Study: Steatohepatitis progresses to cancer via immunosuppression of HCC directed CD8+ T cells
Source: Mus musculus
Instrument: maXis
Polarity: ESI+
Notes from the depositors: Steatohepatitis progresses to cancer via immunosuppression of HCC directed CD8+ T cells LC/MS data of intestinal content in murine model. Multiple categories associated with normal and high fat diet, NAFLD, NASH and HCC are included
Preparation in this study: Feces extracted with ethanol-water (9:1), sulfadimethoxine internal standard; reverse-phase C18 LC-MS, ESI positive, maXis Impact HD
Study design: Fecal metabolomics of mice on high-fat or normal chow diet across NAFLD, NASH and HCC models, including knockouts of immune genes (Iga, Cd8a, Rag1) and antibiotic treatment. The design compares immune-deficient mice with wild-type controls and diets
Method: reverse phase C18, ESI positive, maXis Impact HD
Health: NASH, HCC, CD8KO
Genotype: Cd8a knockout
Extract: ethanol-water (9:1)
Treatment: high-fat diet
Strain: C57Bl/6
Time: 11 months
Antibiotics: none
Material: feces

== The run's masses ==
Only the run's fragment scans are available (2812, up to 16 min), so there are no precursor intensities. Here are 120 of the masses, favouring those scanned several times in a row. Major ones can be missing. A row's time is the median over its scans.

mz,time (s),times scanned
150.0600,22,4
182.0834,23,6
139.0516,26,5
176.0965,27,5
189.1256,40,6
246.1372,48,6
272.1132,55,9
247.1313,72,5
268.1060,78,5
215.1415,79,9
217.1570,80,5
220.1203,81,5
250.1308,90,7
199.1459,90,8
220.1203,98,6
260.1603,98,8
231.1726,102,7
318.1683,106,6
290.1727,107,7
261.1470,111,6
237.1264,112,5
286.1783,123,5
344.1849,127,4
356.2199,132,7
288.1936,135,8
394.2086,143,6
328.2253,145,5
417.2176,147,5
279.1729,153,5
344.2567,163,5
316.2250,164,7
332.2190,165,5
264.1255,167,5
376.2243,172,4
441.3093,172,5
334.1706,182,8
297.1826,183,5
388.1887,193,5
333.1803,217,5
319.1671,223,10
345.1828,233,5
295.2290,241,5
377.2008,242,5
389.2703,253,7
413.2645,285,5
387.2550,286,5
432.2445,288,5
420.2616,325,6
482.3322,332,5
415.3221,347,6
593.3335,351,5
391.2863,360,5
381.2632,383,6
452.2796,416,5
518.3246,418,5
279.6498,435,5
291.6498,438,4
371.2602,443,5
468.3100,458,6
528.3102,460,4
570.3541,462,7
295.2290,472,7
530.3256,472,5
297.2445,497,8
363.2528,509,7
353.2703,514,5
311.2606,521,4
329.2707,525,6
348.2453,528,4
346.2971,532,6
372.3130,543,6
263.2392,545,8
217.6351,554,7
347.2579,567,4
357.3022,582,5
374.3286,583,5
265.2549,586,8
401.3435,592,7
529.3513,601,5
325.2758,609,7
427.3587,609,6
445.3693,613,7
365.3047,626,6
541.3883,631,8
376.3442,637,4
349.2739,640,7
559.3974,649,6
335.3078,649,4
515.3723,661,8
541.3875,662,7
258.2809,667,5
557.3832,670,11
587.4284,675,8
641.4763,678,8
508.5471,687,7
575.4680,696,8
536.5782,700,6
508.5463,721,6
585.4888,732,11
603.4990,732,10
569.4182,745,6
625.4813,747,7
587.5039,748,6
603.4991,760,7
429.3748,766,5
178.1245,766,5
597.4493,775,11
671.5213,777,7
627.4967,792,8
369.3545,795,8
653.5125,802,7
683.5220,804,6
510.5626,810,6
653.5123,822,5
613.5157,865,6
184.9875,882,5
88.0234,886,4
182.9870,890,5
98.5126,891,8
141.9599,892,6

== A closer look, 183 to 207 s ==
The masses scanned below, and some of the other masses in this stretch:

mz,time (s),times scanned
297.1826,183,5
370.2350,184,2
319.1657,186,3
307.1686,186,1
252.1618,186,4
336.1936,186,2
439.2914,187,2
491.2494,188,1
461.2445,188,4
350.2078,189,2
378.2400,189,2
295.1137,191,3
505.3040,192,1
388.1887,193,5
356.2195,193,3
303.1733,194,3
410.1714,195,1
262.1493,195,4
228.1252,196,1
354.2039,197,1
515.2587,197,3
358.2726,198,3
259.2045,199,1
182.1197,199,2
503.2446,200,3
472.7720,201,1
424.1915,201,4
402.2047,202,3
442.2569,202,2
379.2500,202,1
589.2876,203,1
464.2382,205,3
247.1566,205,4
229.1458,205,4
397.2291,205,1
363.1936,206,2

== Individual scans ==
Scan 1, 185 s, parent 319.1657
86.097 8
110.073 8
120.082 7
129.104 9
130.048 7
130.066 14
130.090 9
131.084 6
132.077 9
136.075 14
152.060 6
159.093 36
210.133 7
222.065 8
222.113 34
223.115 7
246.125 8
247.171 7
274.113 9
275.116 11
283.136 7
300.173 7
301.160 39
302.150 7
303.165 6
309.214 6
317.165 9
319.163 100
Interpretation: By mass alone: 86.097 C5H12N+. Commonly read as 86.097 (leucine or isoleucine immonium), though other structures fit. Ranked ion formulas (unconfirmed): C17H23N2O4+ 0.22. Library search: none.

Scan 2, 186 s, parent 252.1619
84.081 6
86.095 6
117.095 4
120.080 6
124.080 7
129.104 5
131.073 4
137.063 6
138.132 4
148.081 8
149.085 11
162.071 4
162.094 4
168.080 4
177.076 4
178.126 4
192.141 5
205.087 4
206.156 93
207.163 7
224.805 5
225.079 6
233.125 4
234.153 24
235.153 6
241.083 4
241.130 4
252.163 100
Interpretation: Ion C14H22NO3+, likely [M+H]+ of C14H21NO3; structure open. Estimated probability 0.82.
Peaks: 252.163 C14H22NO3+ precursor; 234.153 C14H20NO2+ (loss of H2O); 206.156 C13H20NO+ (loss of CH2O2); 192.141 C12H18NO+ (loss of C2H4O2); 178.126 C11H16NO+ (loss of C3H6O2); 162.094 C10H12NO+ (loss of C4H10O2); 131.073 C6H11O3+; 120.080 C8H10N+; 84.081 C5H10N+

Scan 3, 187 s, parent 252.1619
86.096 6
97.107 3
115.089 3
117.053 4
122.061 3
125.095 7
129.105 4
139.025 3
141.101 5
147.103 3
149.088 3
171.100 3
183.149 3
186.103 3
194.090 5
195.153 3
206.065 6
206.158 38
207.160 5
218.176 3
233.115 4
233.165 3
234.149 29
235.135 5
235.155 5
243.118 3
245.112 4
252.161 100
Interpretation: Ion C14H22NO3+, likely [M+H]+ of C14H21NO3; structure open. Estimated probability 0.71.
Peaks: 252.161 C14H22NO3+ precursor; 235.135 C14H19O3+ (loss of NH3); 234.149 C14H20NO2+ (loss of H2O); 206.158 C13H20NO+ (loss of CH2O2); 147.103 C7H15O3+; 125.095 C8H13O+; 122.061 C7H8NO+; 86.096 C5H12N+

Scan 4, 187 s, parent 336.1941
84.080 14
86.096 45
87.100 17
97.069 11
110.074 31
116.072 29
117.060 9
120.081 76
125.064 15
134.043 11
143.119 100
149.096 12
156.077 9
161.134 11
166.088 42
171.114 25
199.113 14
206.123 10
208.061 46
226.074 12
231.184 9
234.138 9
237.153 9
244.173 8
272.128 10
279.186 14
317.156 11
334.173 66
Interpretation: Ion C17H26N3O4+, likely [M+H]+ of C17H25N3O4; structure open. Estimated probability 0.83.
Chance of each structure for C17H25N3O4 [M+H]+: Gly-Leu-Phe, CC(C)CC(NC(=O)CN)C(=O)NC(Cc1ccccc1)C(=O)O: 0.23; Leu-Gly-Phe, CC(C)CC(N)C(=O)NCC(=O)NC(Cc1ccccc1)C(=O)O: 0.14; something else: 0.63
Peaks: 272.128 C16H18NO3+; 244.173 C16H22NO+ (loss of CH4N2O3); 208.061 C10H10NO4+; 199.113 C14H15O+; 171.114 C8H15N2O2+; 166.088 C9H12NO2+; 161.134 C12H17+; 156.077 C6H10N3O2+; 149.096 C10H13O+; 143.119 C7H15N2O+; 120.081 C8H10N+; 116.072 C5H10NO2+; 86.096 C5H12N+; 84.080 C5H10N+

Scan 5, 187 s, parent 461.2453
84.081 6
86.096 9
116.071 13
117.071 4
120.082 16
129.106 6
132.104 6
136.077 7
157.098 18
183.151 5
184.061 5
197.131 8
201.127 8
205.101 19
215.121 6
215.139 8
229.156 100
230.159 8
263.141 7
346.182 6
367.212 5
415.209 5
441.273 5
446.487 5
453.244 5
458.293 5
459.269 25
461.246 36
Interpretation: Ion C20H37N4O6S+, likely [M+H]+ of C20H36N4O6S; structure open. Estimated probability 0.89.
Chance of each structure for C20H36N4O6S [M+H]+: CCC(C)C(NC(=O)C1CCCN1C(=O)C(CCSC)NC(=O)C(N)C(C)O)C(=O)O (in silico): 0.08; CSCCC(NC(=O)C(N)C(C)O)C(=O)N1CCCC1C(=O)NC(CC(C)C)C(=O)O (in silico): 0.03; something else: 0.89
Peaks: 461.246 C20H37N4O6S+ precursor; 415.209 C18H31N4O5S+ (loss of C2H6O); 263.141 C14H19N2O3+; 229.156 C11H21N2O3+; 215.139 C10H19N2O3+; 197.131 C10H17N2O2+; 183.151 C10H19N2O+; 157.098 C7H13N2O2+; 136.077 C8H10NO+; 132.104 C6H14NO2+; 120.082 C8H10N+; 117.071 C9H9+; 116.071 C5H10NO2+; 86.096 C5H12N+; 84.081 C5H10N+

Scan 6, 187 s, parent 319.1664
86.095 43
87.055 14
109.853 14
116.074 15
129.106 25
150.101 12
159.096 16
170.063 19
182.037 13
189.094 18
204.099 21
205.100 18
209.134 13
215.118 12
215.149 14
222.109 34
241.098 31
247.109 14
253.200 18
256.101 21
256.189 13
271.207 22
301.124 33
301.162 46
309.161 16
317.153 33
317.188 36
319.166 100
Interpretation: Ion formula probably C17H23N2O4+. This scan alone may not settle the call.

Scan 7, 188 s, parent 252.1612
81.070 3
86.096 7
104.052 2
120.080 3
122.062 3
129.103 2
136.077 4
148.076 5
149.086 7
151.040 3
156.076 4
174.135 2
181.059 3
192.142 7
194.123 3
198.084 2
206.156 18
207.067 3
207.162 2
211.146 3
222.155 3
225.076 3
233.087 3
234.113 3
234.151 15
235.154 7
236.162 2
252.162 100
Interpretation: The ion is C14H22NO3+. Estimated probability 0.90.
Peaks: 252.162 C14H22NO3+ precursor; 234.151 C14H20NO2+ (loss of H2O); 206.156 C13H20NO+ (loss of CH2O2); 192.142 C12H18NO+ (loss of C2H4O2); 151.040 C8H7O3+; 148.076 C9H10NO+; 136.077 C8H10NO+; 122.062 C7H8NO+; 86.096 C5H12N+; 81.070 C6H9+

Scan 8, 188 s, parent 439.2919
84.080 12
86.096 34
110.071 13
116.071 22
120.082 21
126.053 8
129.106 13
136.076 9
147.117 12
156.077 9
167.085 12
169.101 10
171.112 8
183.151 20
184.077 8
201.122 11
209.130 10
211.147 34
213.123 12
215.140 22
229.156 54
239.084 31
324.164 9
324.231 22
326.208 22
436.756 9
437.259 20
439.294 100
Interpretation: Ion C22H39N4O5+, likely [M+H]+ of C22H38N4O5; structure open. This scan alone may not settle the call. Estimated probability 0.92.
Chance of each structure for C22H38N4O5 [M+H]+: CCC(C)C(N)C(=O)N1CCCC1C(=O)NC(CC(C)C)C(=O)N1CCCC1C(=O)O (in silico): 0.06; CC(C)CC(N)C(=O)N1CCCC1C(=O)NC(CC(C)C)C(=O)N1CCCC1C(=O)O (in silico): 0.06; CCC(C)C(NC(=O)C1CCCN1C(=O)C(N)CC(C)C)C(=O)N1CCCC1C(=O)O (in silico): 0.04; something else: 0.84
Peaks: 439.294 C22H39N4O5+ precursor; 326.208 C16H28N3O4+; 324.231 C17H30N3O3+; 239.084 C14H11N2O2+; 229.156 C11H21N2O3+; 215.140 C10H19N2O3+; 211.147 C11H19N2O2+; 209.130 C11H17N2O2+; 184.077 C12H10NO+; 183.151 C10H19N2O+; 171.112 C8H15N2O2+; 169.101 C13H13+; 167.085 C13H11+; 156.077 C6H10N3O2+; 147.117 C11H15+; 136.076 C8H10NO+; 120.082 C8H10N+; 116.071 C5H10NO2+; 110.071 C5H8N3+; 86.096 C5H12N+; 84.080 C5H10N+

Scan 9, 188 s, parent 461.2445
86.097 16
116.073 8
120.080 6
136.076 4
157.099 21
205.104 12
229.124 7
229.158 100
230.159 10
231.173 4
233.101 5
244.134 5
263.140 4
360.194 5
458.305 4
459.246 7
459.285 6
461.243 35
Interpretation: Ion C20H37N4O6S+, likely [M+H]+ of C20H36N4O6S; structure open. Estimated probability 0.89.
Chance of each structure for C20H36N4O6S [M+H]+: CCC(C)C(NC(=O)C1CCCN1C(=O)C(CCSC)NC(=O)C(N)C(C)O)C(=O)O (in silico): 0.08; CSCCC(NC(=O)C(N)C(C)O)C(=O)N1CCCC1C(=O)NC(CC(C)C)C(=O)O (in silico): 0.03; something else: 0.89
Peaks: 461.243 C20H37N4O6S+ precursor; 231.173 C11H23N2O3+; 229.158 C11H21N2O3+; 229.124 C15H17O2+; 157.099 C7H13N2O2+; 136.076 C8H10NO+; 120.080 C8H10N+; 116.073 C5H10NO2+; 86.097 C5H12N+

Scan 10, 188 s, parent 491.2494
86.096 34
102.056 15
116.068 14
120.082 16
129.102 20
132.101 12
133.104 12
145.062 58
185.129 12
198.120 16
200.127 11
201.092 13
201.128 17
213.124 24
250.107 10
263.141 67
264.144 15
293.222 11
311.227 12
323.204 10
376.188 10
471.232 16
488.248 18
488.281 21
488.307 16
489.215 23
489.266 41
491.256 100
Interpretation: Ion formula probably C24H35N4O7+. This scan alone may not settle the call. Estimated probability 0.66.
Peaks: 491.256 C24H35N4O7+ precursor; 376.188 C19H26N3O5+; 323.204 C22H27O2+; 263.141 C14H19N2O3+; 213.124 C10H17N2O3+; 201.128 C14H17O+; 201.092 C13H13O2+; 185.129 C9H17N2O2+; 145.062 C5H9N2O3+; 133.104 C10H13+; 129.102 C6H13N2O+; 120.082 C8H10N+; 102.056 C4H8NO2+; 86.096 C5H12N+

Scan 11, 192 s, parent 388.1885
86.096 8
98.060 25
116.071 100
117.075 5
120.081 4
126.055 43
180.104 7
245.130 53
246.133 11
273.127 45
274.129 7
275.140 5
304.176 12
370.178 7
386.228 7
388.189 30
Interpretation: Ion C20H26N3O5+, likely [M+H]+ of C20H25N3O5; structure open. Estimated probability 0.98.
Chance of each structure for C20H25N3O5 [M+H]+: O=CN1CCCC1C(=O)NC(Cc1ccccc1)C(=O)N1CCCC1C(=O)O (in silico): 0.20; something else: 0.80
Peaks: 388.189 C20H26N3O5+ precursor; 370.178 C20H24N3O4+ (loss of H2O); 275.140 C15H19N2O3+; 273.127 C15H17N2O3+; 245.130 C14H17N2O2+; 180.104 C10H14NO2+; 126.055 C6H8NO2+; 120.081 C8H10N+; 116.071 C5H10NO2+; 98.060 C5H8NO+; 86.096 C5H12N+

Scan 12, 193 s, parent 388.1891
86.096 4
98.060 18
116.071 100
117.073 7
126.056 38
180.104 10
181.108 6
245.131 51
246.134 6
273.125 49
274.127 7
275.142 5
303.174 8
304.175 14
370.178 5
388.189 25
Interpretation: Ion C20H26N3O5+, likely [M+H]+ of C20H25N3O5; structure open. Estimated probability 0.99.
Chance of each structure for C20H25N3O5 [M+H]+: O=CN1CCCC1C(=O)NC(Cc1ccccc1)C(=O)N1CCCC1C(=O)O (in silico): 0.20; something else: 0.80
Peaks: 388.189 C20H26N3O5+ precursor; 370.178 C20H24N3O4+ (loss of H2O); 303.174 C17H23N2O3+ (loss of C3H3NO2); 275.142 C15H19N2O3+; 273.125 C15H17N2O3+; 245.131 C14H17N2O2+; 181.108 C7H17O5+; 180.104 C10H14NO2+; 126.056 C6H8NO2+; 116.071 C5H10NO2+; 98.060 C5H8NO+; 86.096 C5H12N+

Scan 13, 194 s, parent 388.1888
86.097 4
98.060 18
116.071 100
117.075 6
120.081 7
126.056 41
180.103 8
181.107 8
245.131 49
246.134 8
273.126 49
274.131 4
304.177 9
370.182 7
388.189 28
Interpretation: Ion C20H26N3O5+, likely [M+H]+ of C20H25N3O5; structure open. Estimated probability 0.99.
Chance of each structure for C20H25N3O5 [M+H]+: O=CN1CCCC1C(=O)NC(Cc1ccccc1)C(=O)N1CCCC1C(=O)O (in silico): 0.20; something else: 0.80
Peaks: 388.189 C20H26N3O5+ precursor; 370.182 C20H24N3O4+ (loss of H2O); 273.126 C15H17N2O3+; 245.131 C14H17N2O2+; 180.103 C10H14NO2+; 126.056 C6H8NO2+; 120.081 C8H10N+; 116.071 C5H10NO2+; 98.060 C5H8NO+; 86.097 C5H12N+

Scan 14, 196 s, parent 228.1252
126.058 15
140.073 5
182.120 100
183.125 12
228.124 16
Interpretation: Ion C11H18NO4+, likely [M+H]+ of C11H17NO4; structure open. Estimated probability 0.94. Likely class: Carboxylic acids and derivatives.
Chance of each structure for C11H17NO4 [M+H]+: 2-(2,6-dioxopiperidin-1-yl)-4-methylpentanoic acid, CC(C)CC(C(=O)O)N1C(=O)CCCC1=O: 0.14; 2-(2,6-dioxopiperidin-1-yl)-3-methylpentanoic acid, CCC(C)C(C(=O)O)N1C(=O)CCCC1=O: 0.14; 2-(2,6-dioxopiperidin-1-yl)hexanoic acid, CCCCC(C(=O)O)N1C(=O)CCCC1=O: 0.08; something else: 0.64
Peaks: 228.124 C11H18NO4+ precursor; 182.120 C10H16NO2+ (loss of CH2O2); 140.073 C7H10NO2+ (loss of C4H8O2); 126.058 C6H8NO2+

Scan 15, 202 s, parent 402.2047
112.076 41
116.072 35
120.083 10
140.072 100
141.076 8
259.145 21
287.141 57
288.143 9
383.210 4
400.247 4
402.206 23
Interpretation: Ion C21H28N3O5+, likely [M+H]+ of C21H27N3O5; structure open. Estimated probability 0.97. Likely class: Polypeptides.
Chance of each structure for C21H27N3O5 [M+H]+: CC(=O)N1CCCC1C(=O)NC(Cc1ccccc1)C(=O)N1CCCC1C(=O)O (in silico): 0.23; something else: 0.77
Peaks: 402.206 C21H28N3O5+ precursor; 287.141 C16H19N2O3+; 259.145 C15H19N2O2+; 140.072 C7H10NO2+; 120.083 C8H10N+; 116.072 C5H10NO2+; 112.076 C6H10NO+

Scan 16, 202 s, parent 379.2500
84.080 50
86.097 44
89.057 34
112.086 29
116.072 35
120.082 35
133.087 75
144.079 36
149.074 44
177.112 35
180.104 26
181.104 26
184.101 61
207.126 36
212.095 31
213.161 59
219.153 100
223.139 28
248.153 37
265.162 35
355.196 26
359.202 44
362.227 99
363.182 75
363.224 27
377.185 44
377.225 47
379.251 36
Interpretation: Mass differences fit NH3 to 362.227. By mass alone: 116.072 C5H10NO2+, 86.097 C5H12N+, 84.080 C5H10N+. Commonly read as 86.097 (leucine or isoleucine immonium), 84.080 (lysine or pipecolate immonium), though other structures fit. Formula: undetermined. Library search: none.

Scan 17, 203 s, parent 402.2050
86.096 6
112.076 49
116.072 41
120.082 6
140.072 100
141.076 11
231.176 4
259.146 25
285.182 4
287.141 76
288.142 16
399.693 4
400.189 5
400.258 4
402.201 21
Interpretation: Ion C21H28N3O5+, likely [M+H]+ of C21H27N3O5; structure open. Estimated probability 0.97. Likely class: Polypeptides.
Chance of each structure for C21H27N3O5 [M+H]+: CC(=O)N1CCCC1C(=O)NC(Cc1ccccc1)C(=O)N1CCCC1C(=O)O (in silico): 0.23; something else: 0.77
Peaks: 402.201 C21H28N3O5+ precursor; 287.141 C16H19N2O3+; 259.146 C15H19N2O2+; 231.176 C16H23O+; 140.072 C7H10NO2+; 120.082 C8H10N+; 116.072 C5H10NO2+; 112.076 C6H10NO+; 86.096 C5H12N+

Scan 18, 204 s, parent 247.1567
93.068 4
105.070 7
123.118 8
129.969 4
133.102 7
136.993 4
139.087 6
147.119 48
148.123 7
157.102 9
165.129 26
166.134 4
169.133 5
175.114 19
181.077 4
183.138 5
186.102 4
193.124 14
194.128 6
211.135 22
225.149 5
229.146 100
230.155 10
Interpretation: Ion C12H23O5+, likely [M+H]+ of C12H22O5; structure open. Estimated probability 0.94.
Peaks: 229.146 C12H21O4+ (loss of H2O); 211.135 C12H19O3+ (loss of 2 H2O); 193.124 C12H17O2+ (loss of 3 H2O); 183.138 C11H19O2+ (loss of CH2O2 + H2O); 175.114 C12H15O+; 165.129 C11H17O+; 157.102 C12H13+; 147.119 C11H15+; 133.102 C10H13+; 123.118 C9H15+; 105.070 C8H9+

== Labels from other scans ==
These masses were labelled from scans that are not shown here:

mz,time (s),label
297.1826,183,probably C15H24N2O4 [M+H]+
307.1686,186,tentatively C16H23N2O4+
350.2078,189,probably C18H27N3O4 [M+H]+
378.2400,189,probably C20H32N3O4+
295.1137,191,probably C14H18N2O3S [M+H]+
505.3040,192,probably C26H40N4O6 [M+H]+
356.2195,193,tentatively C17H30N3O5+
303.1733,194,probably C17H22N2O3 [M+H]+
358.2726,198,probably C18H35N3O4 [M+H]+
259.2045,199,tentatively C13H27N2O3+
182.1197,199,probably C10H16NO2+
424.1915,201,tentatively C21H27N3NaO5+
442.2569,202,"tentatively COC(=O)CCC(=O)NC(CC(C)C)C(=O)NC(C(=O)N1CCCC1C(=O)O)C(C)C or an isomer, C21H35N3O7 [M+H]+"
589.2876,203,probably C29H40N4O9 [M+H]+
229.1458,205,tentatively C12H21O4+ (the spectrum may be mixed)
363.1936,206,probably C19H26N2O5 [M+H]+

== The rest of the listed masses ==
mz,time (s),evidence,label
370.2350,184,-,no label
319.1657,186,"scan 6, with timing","tentatively C17H23N2O4+, though it may just be [M+Na]+ of the molecule that gives 297.1826 (C15H24N2O4)"
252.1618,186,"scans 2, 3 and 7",probably C14H21NO3 [M+H]+
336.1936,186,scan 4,probably C17H25N3O4 [M+H]+
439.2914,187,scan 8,probably C22H38N4O5 [M+H]+
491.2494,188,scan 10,tentatively C24H35N4O7+
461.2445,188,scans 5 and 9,probably C20H36N4O6S [M+H]+
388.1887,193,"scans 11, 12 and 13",probably C20H25N3O5 [M+H]+
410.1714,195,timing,probably [M+Na]+ of the molecule that gives 388.1887 (C20H25N3O5)
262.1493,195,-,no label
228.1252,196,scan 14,probably C11H17NO4 [M+H]+
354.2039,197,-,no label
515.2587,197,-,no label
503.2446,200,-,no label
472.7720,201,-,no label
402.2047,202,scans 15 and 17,probably C21H27N3O5 [M+H]+
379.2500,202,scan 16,no label
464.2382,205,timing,probably [M+Na]+ of the molecule that gives 442.2569 (C21H35N3O7)
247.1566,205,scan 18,probably C12H22O5 [M+H]+
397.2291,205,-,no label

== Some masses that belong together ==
- At 193 s, 2 masses probably come from one molecule, C20H25N3O5: 388.1887 [M+H]+ and 410.1714 [M+Na]+.
- At 202 s, 2 masses probably come from one molecule, tentatively COC(=O)CCC(=O)NC(CC(C)C)C(=O)NC(C(=O)N1CCCC1C(=O)O)C(C)C or an isomer (C21H35N3O7): 442.2569 [M+H]+ and 464.2382 [M+Na]+.